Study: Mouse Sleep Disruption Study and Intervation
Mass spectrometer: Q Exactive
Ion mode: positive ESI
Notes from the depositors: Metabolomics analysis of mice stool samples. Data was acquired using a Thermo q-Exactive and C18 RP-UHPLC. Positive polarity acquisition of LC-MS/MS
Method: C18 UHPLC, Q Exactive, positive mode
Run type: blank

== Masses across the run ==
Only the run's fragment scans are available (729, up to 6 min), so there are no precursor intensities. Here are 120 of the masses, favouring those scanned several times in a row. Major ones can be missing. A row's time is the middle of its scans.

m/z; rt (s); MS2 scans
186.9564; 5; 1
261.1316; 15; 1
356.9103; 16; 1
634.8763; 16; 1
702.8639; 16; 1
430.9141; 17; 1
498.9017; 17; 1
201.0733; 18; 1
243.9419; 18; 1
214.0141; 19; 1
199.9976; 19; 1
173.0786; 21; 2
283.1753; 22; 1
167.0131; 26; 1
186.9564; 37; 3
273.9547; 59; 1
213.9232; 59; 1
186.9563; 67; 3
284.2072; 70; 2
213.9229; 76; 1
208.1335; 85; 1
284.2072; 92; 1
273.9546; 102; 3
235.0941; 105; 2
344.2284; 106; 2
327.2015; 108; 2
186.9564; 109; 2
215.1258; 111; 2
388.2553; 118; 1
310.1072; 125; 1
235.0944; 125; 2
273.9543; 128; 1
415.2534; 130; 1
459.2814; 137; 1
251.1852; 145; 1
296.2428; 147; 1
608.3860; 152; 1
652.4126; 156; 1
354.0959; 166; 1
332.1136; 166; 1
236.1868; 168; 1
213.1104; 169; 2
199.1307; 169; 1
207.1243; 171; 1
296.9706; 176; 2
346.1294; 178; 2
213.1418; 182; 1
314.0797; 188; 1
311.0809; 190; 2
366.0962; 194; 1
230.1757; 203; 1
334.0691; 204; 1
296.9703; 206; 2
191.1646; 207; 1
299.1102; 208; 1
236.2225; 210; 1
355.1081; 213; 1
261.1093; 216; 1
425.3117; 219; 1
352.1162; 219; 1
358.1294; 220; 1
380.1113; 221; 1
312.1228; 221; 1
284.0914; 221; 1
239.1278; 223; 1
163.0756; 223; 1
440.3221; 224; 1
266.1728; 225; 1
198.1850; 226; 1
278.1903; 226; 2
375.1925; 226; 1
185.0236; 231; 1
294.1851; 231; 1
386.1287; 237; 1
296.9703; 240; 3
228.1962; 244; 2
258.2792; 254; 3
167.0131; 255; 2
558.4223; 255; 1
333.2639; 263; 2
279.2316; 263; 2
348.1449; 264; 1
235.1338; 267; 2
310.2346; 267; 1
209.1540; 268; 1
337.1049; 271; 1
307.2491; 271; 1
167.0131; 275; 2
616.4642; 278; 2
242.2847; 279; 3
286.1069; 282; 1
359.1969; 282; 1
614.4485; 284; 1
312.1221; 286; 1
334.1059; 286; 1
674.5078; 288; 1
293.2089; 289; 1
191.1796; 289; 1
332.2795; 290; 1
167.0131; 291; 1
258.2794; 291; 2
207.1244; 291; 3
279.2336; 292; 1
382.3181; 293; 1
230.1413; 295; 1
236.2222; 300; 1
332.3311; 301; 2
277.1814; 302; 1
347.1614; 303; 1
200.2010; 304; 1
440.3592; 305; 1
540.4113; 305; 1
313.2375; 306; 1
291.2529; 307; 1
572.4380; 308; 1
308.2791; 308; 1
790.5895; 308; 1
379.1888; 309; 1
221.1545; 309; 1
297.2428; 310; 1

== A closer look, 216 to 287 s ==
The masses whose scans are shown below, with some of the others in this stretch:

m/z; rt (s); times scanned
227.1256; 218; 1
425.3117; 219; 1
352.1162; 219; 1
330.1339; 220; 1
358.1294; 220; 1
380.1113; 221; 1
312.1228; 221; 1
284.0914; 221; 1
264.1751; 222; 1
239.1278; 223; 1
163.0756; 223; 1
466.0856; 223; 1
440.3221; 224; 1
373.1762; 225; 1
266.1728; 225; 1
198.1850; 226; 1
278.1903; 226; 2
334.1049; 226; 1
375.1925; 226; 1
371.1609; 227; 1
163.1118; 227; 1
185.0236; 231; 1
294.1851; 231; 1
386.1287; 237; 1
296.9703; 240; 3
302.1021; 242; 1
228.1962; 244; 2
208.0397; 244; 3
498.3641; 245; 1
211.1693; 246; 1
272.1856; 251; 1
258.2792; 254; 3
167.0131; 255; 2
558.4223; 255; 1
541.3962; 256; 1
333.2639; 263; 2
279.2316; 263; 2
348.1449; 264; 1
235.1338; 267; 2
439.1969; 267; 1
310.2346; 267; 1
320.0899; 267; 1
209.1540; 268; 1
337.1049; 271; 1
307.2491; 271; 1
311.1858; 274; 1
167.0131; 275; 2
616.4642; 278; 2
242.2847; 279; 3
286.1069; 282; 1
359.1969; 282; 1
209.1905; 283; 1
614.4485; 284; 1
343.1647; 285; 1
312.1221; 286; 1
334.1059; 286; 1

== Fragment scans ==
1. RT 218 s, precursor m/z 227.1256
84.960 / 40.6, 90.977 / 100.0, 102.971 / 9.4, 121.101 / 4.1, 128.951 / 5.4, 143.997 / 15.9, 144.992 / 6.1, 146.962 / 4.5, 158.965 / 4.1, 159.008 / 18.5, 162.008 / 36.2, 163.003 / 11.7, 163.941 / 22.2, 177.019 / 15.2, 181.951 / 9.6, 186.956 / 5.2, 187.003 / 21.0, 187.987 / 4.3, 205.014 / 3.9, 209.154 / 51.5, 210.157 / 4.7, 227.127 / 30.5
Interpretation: Tentative composition C10H20NaO4+. The call may need more than this one scan. Much of the strong signal is not assigned to this ion.

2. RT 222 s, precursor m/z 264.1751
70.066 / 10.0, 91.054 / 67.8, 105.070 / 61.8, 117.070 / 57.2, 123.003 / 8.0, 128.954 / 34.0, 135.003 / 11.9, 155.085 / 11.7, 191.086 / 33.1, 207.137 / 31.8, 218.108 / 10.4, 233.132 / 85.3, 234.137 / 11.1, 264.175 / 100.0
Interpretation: Likely Nortriptyline, CNCCC=C1c2ccccc2CCc2ccccc21 (C19H21N, [M+H]+). (p = 0.72). Likely class: Dibenzocycloheptenes.
Possible structures for C19H21N [M+H]+ (probability):
Nortriptyline, CNCCC=C1c2ccccc2CCc2ccccc21: 72%
other: 28%
Peak assignments:
264.175 precursor
233.132 C18H17+ loss of CH5N
218.108 C17H14+•
191.086 C15H11+ loss of C4H11N
155.085 C12H11+
117.070 C9H9+
105.070 C8H9+
91.054 C7H7+ benzyl/tropylium
70.066 C4H8N+

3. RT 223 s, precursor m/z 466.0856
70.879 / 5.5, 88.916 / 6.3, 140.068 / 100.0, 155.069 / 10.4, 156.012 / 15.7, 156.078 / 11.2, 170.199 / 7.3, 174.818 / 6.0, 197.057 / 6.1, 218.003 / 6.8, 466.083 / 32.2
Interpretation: Ion formula C18H20N5O6S2+; adduct and structure open. A better scan would help confirm this.

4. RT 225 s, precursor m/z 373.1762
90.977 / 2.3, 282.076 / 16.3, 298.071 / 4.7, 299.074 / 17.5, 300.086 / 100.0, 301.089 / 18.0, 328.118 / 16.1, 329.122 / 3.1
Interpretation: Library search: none. Tentative formulas, best first: C20H25N2O5+ 0.19. Mass differences fit C2H7N to 328.118.

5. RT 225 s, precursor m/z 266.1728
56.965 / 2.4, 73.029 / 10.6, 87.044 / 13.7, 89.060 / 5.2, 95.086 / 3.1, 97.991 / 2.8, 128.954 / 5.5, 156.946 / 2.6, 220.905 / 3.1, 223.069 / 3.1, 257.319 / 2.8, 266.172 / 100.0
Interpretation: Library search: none. No confident formula. By mass alone: 95.086 C7H11+, 89.060 C4H9O2+, 87.044 C4H7O2+, 73.029 C3H5O2+.

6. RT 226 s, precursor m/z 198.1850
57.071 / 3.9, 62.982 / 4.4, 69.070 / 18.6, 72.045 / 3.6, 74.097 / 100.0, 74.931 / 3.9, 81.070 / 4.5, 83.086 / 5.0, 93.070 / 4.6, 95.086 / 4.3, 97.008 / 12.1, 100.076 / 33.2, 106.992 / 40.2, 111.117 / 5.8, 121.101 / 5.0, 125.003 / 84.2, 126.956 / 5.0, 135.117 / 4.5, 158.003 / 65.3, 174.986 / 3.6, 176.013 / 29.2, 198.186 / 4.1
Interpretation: Ion C12H24NO+, likely [M+H]+ of C12H23NO; structure open. Much of the strong signal is not assigned to this ion.

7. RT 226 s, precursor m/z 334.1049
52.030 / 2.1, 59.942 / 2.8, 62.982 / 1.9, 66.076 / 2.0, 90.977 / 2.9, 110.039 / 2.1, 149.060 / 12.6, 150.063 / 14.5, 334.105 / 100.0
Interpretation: Tentative composition C18H17NNaO4+. This ion alone may not settle the call.

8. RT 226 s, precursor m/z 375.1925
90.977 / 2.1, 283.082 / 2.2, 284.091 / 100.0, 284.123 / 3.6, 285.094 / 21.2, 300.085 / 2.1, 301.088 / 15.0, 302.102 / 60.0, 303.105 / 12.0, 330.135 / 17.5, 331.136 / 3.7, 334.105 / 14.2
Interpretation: Tentative composition C20H27N2O5+. Much of the strong signal is not assigned to this ion.

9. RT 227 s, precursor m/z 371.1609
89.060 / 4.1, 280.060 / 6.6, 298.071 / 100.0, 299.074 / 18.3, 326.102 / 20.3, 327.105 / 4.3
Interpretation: Ion C20H23N2O5+, likely [M+NH4]+ of C20H19NO5; structure open. (p = 0.76).
Peak assignments:
326.102 C18H16NO5+ loss of C2H7N
298.071 C16H12NO5+ loss of C4H11N

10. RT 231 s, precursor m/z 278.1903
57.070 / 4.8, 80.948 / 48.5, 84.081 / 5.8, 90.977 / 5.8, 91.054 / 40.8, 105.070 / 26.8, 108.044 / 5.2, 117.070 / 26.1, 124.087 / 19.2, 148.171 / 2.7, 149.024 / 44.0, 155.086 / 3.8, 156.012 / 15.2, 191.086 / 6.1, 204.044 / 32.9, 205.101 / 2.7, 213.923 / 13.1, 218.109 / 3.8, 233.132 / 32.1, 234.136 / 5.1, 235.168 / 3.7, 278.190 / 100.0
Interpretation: Ion formula C20H24N+; adduct and structure open.

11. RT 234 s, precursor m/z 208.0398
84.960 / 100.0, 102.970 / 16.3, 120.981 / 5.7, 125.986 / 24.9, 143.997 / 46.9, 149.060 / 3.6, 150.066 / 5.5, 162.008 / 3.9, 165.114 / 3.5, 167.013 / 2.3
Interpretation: Reads as calcium adduct ion (CaC7H10N3O2+). (p = 0.80)

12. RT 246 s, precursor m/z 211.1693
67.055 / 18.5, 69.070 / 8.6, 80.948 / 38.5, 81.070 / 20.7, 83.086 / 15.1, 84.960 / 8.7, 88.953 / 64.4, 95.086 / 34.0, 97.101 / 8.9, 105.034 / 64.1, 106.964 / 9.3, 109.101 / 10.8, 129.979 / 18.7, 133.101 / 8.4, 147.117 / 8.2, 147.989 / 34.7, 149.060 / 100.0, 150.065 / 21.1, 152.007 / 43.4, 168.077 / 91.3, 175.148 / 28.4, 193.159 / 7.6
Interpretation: Tentative composition C13H23O2+. Much of the strong signal is not assigned to this ion.

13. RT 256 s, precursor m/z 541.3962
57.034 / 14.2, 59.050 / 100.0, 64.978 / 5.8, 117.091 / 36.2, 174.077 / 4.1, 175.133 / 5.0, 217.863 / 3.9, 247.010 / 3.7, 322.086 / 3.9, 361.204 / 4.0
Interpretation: Likely PPG (9), CC(O)COC(C)COC(C)COC(C)COC(C)COC(C)COC(C)COC(C)COC(C)CO (C27H56O10, [M+H]+). (p = 0.90). Likely class: Organooxygen compounds.
Possible structures for C27H56O10 [M+H]+ (probability):
PPG (9), CC(O)COC(C)COC(C)COC(C)COC(C)COC(C)COC(C)COC(C)COC(C)CO: 90%
other: 10%
Peak assignments:
175.133 C9H19O3+
117.091 C6H13O2+
59.050 C3H7O+
57.034 C3H5O+

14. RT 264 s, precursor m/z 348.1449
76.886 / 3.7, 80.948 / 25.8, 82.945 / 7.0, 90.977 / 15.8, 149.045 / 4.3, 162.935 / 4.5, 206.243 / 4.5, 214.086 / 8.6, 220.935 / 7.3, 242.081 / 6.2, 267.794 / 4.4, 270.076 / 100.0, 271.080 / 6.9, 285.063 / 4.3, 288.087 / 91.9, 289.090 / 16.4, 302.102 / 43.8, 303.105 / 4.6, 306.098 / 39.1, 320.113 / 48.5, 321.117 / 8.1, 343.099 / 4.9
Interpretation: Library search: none. Tentative formulas, best first: C18H22NO6+ 0.50. Under C18H22NO6+: fragment formulas: 320.113 C16H18NO6+, 306.098 C15H16NO6+, 302.102 C16H16NO5+, 288.087 C15H14NO5+, 270.076 C15H12NO4+, 242.081 C14H12NO3+, 214.086 C13H12NO2+, 149.045 C5H9O5+. Mass differences fit C2H4 to 320.113, C3H6 to 306.098, C2H6O to 302.102.

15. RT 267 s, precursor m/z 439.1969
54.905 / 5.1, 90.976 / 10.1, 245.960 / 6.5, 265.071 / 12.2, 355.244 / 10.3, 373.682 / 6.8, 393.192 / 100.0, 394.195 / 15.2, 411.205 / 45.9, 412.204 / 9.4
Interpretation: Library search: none. Tentative formulas, best first: C22H31O9+ 0.68. If right, neutral C22H30O9, [M+H]+. Under C22H31O9+: fragment formulas: 411.205 C21H31O8+, 393.192 C21H29O7+, 265.071 C13H13O6+. Mass differences fit CO to 411.205, CH2O2 to 393.192.

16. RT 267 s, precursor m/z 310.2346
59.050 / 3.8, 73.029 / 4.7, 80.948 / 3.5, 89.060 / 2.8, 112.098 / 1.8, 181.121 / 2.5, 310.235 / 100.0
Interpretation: Ion C16H33NNaO3+, likely [M+Na]+ of C16H33NO3; structure open. This ion alone may not settle the call. (p = 0.89).
Peak assignments:
310.235 precursor
181.121 C9H18NaO2+
73.029 C3H5O2+
59.050 C3H7O+

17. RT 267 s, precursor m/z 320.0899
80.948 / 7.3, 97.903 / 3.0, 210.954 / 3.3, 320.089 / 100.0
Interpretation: Tentative composition C17H15NNaO4+. This ion alone may not settle the call.

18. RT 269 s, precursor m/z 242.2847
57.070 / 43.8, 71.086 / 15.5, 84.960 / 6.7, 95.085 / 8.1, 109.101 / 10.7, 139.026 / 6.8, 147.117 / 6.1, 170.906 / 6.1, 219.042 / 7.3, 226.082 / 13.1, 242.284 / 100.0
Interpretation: Ion formula C16H36N+; adduct and structure open.

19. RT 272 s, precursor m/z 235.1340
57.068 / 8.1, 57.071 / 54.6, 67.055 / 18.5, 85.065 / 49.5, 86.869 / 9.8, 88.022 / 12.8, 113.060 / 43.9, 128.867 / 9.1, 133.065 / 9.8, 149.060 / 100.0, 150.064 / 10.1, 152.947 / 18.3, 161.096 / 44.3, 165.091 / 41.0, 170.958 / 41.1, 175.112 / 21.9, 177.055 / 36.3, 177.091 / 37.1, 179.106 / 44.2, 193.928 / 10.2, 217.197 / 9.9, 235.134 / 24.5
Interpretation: Tentative composition C14H19O3+. A better scan would help confirm this. (p = 0.80).
Peak assignments:
235.134 precursor
179.106 C11H15O2+ loss of C3H4O
177.091 C11H13O2+ loss of C3H6O
177.055 C10H9O3+ loss of C4H10
175.112 C12H15O+ loss of C2H4O2
165.091 C10H13O2+ loss of C4H6O
161.096 C11H13O+ loss of C3H6O2
149.060 C9H9O2+ loss of C5H10O
133.065 C9H9O+
113.060 C6H9O2+
85.065 C5H9O+
67.055 C5H7+
57.071 C4H9+

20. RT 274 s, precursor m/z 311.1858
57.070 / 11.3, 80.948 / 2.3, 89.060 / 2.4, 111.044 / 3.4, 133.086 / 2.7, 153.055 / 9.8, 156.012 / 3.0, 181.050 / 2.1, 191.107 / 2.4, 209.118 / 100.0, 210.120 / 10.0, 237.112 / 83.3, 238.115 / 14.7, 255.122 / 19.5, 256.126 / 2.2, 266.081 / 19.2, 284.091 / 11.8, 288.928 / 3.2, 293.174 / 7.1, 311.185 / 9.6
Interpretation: Ion C17H27O5+, likely [M+H]+ of C17H26O5; structure open. A better scan would help confirm this. (p = 0.83).
Peak assignments:
311.185 precursor
293.174 C17H25O4+ loss of H2O
255.122 C13H19O5+ loss of C4H8
237.112 C13H17O4+ loss of C4H10O
209.118 C12H17O3+
153.055 C8H9O3+
57.070 C4H9+

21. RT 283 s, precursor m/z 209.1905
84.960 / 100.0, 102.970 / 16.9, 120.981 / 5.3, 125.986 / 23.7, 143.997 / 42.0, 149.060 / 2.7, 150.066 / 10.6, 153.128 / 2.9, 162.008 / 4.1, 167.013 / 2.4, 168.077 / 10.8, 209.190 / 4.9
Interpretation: Tentative composition C14H25O+. Much of the strong signal is not assigned to this ion.

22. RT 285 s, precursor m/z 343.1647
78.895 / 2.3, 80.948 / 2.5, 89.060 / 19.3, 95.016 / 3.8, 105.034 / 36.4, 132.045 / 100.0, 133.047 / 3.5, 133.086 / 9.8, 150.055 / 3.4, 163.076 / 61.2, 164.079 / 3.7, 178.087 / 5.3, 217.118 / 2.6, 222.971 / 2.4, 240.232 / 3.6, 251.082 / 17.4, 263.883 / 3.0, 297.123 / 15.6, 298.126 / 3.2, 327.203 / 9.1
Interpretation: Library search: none. Tentative formulas, best first: C19H23N2O4+ 0.60. If right, neutral C19H22N2O4, [M+H]+. Under C19H23N2O4+: assigned product ions: 297.123 C17H17N2O3+, 178.087 C10H12NO2+, 163.076 C10H11O2+, 132.045 C8H6NO+, 105.034 C7H5O+. Mass differences fit C2H6O to 297.123.

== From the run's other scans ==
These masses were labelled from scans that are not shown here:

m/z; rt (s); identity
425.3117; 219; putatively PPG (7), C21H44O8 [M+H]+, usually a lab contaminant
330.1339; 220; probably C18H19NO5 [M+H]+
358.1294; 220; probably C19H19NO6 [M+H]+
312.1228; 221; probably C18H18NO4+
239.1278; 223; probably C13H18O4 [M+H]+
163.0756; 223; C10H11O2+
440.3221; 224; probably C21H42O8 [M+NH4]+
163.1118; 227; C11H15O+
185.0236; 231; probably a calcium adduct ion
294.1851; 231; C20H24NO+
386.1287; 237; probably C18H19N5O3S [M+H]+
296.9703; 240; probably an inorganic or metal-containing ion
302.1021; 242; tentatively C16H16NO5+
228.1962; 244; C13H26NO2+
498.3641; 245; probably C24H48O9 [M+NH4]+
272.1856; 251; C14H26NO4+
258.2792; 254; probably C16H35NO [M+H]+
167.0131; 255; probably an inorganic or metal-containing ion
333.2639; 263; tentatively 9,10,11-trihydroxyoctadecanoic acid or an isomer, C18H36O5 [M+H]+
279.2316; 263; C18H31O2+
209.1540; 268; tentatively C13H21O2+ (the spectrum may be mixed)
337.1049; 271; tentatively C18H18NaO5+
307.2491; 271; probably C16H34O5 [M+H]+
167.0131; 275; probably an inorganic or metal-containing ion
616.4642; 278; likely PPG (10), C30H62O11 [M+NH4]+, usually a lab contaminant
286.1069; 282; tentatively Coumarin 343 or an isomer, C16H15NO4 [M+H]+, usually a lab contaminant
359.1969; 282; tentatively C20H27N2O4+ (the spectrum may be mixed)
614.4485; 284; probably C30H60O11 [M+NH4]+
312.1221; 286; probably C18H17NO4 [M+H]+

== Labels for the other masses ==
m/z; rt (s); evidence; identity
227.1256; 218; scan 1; tentatively C10H20NaO4+ (the spectrum may be mixed)
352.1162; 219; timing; probably [M+Na]+ of the molecule that gives 330.1339 (C18H19NO5)
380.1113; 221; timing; probably [M+Na]+ of the molecule that gives 358.1294 (C19H19NO6)
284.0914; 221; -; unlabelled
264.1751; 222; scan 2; likely Nortriptyline, C19H21N [M+H]+
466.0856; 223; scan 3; probably C18H20N5O6S2+
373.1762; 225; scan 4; unlabelled
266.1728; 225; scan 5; unlabelled
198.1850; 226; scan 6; probably C12H23NO [M+H]+ (the spectrum may be mixed)
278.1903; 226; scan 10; probably C20H24N+
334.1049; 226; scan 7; tentatively C18H17NNaO4+
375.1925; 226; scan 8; tentatively C20H27N2O5+ (the spectrum may be mixed)
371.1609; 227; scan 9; probably C20H19NO5 [M+NH4]+
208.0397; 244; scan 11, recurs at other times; probably a calcium adduct ion (perhaps background, or a peak's tail)
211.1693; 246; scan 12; tentatively C13H23O2+ (the spectrum may be mixed)
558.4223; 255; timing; probably [M+NH4]+ of the molecule that gives 541.3962 (likely PPG (9)), usually a lab contaminant
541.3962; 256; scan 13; likely PPG (9), C27H56O10 [M+H]+, usually a lab contaminant
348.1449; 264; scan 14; unlabelled
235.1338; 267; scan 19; tentatively C14H19O3+
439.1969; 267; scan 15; unlabelled
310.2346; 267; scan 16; probably C16H33NO3 [M+Na]+
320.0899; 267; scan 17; tentatively C17H15NNaO4+
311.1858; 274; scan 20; probably C17H26O5 [M+H]+
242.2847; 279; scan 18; probably C16H36N+
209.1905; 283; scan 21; tentatively C14H25O+ (the spectrum may be mixed)
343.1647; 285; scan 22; unlabelled
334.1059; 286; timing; probably [M+Na]+ of the molecule that gives 312.1221 (C18H17NO4)

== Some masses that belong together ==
- At 220 s, 2 masses probably come from one molecule, C18H19NO5: 330.1339 [M+H]+ and 352.1162 [M+Na]+.
- At 220 s, 2 masses probably come from one molecule, C19H19NO6: 358.1294 [M+H]+ and 380.1113 [M+Na]+.
- At 256 s, 2 masses probably come from one molecule, likely PPG (9) (C27H56O10), usually a lab contaminant: 541.3962 [M+H]+ and 558.4223 [M+NH4]+.
- At 286 s, 2 masses probably come from one molecule, C18H17NO4: 312.1221 [M+H]+ and 334.1059 [M+Na]+.